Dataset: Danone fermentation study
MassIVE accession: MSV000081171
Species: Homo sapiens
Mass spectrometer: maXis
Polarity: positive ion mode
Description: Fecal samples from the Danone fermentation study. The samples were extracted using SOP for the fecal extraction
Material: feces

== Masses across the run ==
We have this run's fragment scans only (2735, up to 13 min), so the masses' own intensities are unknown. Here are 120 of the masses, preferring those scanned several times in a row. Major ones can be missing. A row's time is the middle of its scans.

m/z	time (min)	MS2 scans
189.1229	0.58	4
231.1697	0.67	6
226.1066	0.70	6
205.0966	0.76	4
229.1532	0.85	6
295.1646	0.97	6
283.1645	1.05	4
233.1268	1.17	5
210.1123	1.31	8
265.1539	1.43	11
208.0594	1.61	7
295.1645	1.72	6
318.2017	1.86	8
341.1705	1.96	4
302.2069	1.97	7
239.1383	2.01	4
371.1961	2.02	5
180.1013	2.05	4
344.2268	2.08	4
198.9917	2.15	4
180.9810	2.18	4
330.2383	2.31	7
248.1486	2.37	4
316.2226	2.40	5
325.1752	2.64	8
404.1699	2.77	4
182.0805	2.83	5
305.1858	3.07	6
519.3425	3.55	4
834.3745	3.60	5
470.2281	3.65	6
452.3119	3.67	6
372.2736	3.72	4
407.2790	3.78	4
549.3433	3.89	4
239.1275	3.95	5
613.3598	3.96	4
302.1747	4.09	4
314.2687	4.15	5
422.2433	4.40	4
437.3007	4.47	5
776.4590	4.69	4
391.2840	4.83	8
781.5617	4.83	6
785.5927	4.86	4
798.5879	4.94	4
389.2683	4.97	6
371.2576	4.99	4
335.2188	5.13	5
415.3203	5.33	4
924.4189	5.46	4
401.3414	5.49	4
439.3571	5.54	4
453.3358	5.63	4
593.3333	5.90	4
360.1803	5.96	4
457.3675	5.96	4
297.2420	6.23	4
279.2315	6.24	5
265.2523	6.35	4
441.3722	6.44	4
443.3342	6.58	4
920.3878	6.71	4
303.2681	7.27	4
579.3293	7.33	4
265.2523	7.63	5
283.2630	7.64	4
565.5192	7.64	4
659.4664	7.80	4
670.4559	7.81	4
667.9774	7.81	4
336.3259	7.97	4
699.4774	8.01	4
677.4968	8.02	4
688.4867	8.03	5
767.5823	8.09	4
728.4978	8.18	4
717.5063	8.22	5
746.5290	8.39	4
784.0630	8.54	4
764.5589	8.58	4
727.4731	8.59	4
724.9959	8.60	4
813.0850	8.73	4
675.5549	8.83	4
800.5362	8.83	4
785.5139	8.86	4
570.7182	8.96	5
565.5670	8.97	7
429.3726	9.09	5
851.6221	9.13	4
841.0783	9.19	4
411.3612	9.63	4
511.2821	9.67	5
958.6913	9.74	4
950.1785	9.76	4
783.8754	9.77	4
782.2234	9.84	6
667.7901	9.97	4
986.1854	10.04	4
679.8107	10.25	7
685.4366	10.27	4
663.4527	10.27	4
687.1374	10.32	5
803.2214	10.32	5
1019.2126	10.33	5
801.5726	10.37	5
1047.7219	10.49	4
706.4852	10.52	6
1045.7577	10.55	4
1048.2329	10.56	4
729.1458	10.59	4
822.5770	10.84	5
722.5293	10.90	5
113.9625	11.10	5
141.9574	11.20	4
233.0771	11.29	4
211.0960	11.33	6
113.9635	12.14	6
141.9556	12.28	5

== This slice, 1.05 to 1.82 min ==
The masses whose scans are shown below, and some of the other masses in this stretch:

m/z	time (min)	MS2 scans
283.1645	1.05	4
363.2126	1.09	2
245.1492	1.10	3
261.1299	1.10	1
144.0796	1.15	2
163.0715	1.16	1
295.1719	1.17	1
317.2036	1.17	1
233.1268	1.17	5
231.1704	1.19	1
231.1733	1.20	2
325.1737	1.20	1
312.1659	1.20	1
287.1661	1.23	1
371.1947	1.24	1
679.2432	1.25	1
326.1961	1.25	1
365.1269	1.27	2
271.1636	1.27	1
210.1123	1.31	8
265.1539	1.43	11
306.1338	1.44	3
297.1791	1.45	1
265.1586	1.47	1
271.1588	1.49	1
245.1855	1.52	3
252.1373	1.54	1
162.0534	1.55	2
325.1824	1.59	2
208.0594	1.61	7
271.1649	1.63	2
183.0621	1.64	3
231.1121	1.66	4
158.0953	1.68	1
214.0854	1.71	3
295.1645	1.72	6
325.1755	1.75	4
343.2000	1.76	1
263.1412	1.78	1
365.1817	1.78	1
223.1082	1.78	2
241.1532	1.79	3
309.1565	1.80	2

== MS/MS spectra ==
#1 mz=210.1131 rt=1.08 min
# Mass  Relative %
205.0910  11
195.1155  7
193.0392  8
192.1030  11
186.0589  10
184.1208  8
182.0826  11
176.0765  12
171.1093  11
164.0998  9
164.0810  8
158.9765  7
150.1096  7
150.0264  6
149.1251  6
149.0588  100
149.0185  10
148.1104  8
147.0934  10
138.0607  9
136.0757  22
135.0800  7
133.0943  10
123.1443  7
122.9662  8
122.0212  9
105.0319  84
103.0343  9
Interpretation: Composition C11H16NO3+; not identified further. This scan alone may not settle the call.

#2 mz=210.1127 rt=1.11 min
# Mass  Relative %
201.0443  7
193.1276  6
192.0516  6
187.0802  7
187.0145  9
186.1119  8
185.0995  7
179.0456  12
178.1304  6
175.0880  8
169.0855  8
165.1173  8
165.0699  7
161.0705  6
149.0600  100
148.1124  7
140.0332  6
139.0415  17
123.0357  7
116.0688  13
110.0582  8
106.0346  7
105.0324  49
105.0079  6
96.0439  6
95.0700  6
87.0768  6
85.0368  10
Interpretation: Ion formula probably C11H16NO3+.

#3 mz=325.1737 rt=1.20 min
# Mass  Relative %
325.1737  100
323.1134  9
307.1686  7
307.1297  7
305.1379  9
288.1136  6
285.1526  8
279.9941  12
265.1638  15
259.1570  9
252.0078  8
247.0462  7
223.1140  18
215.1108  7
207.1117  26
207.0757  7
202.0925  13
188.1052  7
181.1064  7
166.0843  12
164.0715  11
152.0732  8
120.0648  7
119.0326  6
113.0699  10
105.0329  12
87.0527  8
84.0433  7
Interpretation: Small ions: 120.0648 C4H10NO3+, 113.0699 C5H9N2O+.

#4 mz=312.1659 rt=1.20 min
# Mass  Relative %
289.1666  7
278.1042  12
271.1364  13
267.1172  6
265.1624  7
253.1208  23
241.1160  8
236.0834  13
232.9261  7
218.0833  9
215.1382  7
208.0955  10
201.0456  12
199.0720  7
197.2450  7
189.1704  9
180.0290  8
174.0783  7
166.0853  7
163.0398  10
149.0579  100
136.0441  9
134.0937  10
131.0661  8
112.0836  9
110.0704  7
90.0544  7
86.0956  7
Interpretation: Small ions: 110.0704 C5H8N3+, 90.0544 C3H8NO2+, 86.0956 C5H12N+.

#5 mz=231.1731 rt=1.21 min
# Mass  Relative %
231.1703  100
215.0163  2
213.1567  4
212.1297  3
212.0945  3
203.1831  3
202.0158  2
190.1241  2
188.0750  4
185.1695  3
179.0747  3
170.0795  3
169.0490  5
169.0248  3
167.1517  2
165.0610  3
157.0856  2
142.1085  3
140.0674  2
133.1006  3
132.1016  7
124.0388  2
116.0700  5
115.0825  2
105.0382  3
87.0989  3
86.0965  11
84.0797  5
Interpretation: Small ions: 133.1006 C10H13+.

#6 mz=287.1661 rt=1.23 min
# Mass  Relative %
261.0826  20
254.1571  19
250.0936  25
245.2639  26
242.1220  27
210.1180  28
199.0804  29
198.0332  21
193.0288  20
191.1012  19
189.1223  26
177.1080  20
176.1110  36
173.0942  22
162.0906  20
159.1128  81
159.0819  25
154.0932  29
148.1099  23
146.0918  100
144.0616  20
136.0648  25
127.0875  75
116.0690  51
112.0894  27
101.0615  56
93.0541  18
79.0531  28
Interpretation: Small ions: 93.0541 C3H9O3+.

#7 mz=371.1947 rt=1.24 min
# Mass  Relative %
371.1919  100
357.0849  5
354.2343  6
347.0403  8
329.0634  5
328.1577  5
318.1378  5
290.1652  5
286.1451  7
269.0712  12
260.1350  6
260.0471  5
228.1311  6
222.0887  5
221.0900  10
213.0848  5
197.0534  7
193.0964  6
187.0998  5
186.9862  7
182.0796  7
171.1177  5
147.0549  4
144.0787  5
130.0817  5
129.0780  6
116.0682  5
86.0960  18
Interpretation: Small ions: 86.0960 C5H12N+. Often a marker: 86.0960 (leucine or isoleucine immonium); isomers are possible.

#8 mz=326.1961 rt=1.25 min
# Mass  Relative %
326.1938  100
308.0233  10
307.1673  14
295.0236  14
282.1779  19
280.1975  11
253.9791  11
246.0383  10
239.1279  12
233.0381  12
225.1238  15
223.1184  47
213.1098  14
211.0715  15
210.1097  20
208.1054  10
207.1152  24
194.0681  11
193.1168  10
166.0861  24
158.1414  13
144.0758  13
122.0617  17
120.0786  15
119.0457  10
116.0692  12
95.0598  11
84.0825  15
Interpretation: Small ions: 95.0598 C5H7N2+.

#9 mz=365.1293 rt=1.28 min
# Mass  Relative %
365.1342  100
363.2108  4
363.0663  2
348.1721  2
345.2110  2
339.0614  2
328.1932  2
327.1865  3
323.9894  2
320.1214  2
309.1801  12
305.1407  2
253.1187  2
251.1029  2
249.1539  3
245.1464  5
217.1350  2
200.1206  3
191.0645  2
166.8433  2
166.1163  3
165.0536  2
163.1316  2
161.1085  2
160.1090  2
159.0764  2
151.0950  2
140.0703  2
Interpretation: Small ions: 163.1316 C8H19O3+, 140.0703 C7H10NO2+.

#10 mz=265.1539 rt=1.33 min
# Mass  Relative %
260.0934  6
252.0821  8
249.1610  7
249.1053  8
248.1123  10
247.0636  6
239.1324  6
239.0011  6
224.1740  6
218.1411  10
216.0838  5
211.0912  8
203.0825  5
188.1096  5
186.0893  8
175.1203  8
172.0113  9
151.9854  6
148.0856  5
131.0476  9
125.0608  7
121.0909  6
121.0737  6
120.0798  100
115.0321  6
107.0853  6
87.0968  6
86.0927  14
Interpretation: Ion formula probably C14H21N2O3+. Class: Carboxylic acids and derivatives.
Fragment ions:
107.0853 = C8H11+ loss of C6H10N2O3
120.0798 = C8H10N+ loss of C6H11NO3
131.0476 = C9H7O+ loss of C5H14N2O2

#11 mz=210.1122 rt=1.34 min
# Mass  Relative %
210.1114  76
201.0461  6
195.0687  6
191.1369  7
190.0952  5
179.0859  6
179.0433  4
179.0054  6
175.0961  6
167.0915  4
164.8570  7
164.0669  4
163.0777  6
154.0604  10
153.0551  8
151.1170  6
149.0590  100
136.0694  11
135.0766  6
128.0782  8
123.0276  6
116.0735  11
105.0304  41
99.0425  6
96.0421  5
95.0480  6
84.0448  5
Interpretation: Composition C11H16NO3+; not identified further.
Fragment ions:
84.0448 = C4H6NO+ loss of C7H10O2
95.0480 = C6H7O+ loss of C5H9NO2
99.0425 = C5H7O2+ loss of C6H9NO
149.0590 = C9H9O2+ loss of C2H7NO
210.1114 = precursor

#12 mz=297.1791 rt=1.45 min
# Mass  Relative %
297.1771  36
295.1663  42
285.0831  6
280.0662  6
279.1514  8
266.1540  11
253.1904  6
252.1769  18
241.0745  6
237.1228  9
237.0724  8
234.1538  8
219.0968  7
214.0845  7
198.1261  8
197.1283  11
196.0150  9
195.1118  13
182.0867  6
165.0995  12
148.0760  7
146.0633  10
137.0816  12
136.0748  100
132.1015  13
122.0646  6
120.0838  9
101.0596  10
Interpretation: Small ions: 137.0816 C6H9N4+, 136.0748 C8H10NO+, 132.1015 C6H14NO2+, 101.0596 C5H9O2+. Often a marker: 136.0748 (tyrosine immonium); isomers are possible.

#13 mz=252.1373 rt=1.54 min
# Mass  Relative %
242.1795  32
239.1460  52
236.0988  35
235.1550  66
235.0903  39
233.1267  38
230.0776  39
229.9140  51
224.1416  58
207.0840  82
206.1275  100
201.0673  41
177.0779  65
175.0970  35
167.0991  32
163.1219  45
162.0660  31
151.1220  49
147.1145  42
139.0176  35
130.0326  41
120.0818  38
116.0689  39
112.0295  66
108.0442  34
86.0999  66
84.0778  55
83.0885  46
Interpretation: Losses from the precursor: CO to 224.1416. Small ions: 108.0442 C6H6NO+.

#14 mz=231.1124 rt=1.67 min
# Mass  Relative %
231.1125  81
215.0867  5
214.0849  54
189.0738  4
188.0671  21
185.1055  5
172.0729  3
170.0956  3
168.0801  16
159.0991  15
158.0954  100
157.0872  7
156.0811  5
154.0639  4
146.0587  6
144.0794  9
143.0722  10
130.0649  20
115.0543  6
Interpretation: C13H14N2O2, seen as [M+H]+. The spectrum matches Tetrahydroharman-3-carboxylic acid, C(=O)(O)C1Cc2c([nH]c3ccccc23)C(C)N1 (MSI level 2). Belongs to Alkaloids and derivatives > Harmala alkaloids.
Fragment ions:
130.0649 = C9H8N+ indolylmethyl (quinolinium)
144.0794 = C10H10N+ loss of C3H5NO2
146.0587 = C9H8NO+ loss of C4H7NO
154.0639 = C11H8N+ loss of C2H7NO2
158.0954 = C11H12N+ loss of C2H3NO2
168.0801 = C12H10N+ loss of CH5NO2
170.0956 = C12H12N+ loss of CH3NO2
214.0849 = C13H12NO2+ loss of NH3
231.1125 = precursor

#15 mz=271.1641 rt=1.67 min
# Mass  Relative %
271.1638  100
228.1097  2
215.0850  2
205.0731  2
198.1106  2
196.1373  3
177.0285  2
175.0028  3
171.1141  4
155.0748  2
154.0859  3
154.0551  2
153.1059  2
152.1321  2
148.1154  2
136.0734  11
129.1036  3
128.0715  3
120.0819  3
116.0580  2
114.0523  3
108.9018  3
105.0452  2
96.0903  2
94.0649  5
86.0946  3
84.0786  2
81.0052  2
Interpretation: Small ions: 154.0859 C8H12NO2+, 94.0649 C6H8N+.

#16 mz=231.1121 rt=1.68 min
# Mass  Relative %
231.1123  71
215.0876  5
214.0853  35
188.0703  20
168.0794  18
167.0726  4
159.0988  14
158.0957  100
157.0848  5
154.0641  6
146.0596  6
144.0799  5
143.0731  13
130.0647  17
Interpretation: [M+H]+ of Tetrahydroharman-3-carboxylic acid (C13H14N2O2); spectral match. CC1NC(C(=O)O)Cc2c1[nH]c1ccccc21. Class: Alkaloids and derivatives > Harmala alkaloids.
Fragment ions:
130.0647 = C9H8N+ indolylmethyl (quinolinium)
143.0731 = C10H9N+•
144.0799 = C10H10N+ loss of C3H5NO2
146.0596 = C9H8NO+ loss of C4H7NO
154.0641 = C11H8N+ loss of C2H7NO2
158.0957 = C11H12N+ loss of C2H3NO2
168.0794 = C12H10N+ loss of CH5NO2
188.0703 = C11H10NO2+ loss of C2H5N
214.0853 = C13H12NO2+ loss of NH3
231.1123 = precursor

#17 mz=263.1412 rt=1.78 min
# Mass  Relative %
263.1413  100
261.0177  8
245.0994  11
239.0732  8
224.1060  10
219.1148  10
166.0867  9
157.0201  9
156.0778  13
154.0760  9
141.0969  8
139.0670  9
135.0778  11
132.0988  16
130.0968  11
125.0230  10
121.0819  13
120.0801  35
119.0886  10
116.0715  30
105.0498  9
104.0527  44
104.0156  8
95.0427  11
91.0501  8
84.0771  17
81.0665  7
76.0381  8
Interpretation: Not annotated.

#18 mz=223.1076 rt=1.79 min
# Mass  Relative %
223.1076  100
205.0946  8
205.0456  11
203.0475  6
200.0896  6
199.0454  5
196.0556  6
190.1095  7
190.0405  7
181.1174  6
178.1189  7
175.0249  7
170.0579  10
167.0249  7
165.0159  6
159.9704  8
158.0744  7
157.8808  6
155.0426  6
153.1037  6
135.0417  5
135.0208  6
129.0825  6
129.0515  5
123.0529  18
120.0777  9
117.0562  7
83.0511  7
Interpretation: Ion formula probably C11H15N2O3+.

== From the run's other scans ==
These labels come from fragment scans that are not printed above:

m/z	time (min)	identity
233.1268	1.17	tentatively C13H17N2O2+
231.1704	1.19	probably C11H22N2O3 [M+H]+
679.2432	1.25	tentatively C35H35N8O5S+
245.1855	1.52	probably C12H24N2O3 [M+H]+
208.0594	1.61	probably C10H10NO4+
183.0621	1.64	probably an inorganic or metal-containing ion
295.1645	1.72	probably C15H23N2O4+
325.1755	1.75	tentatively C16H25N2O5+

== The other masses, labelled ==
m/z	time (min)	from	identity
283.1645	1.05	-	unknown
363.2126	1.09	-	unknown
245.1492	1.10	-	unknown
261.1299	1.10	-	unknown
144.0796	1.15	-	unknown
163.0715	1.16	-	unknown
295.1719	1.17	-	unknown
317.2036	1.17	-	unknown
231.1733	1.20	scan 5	unknown
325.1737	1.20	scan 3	unknown
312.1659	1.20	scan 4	unknown
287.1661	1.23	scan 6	unknown
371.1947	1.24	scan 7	unknown
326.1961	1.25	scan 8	unknown
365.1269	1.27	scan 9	unknown
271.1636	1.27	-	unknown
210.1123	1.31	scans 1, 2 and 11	probably C11H16NO3+
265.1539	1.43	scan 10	tentatively C14H21N2O3+
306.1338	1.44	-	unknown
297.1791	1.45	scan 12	unknown
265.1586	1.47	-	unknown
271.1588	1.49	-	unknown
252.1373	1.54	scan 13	unknown
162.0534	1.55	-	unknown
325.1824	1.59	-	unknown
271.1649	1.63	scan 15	unknown
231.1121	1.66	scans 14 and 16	putatively Tetrahydroharman-3-carboxylic acid, C13H14N2O2 [M+H]+
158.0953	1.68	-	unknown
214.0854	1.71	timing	probably [M+H-NH3]+ of the molecule that gives 231.1121 (putatively Tetrahydroharman-3-carboxylic acid)
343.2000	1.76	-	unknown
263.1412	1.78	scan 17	unknown
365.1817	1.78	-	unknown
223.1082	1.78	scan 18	tentatively C11H15N2O3+
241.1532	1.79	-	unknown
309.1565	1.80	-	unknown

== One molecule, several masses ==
- At 1.66 min, 2 masses probably come from one molecule, putatively Tetrahydroharman-3-carboxylic acid (C13H14N2O2): 231.1121 [M+H]+ and 214.0854 [M+H-NH3]+.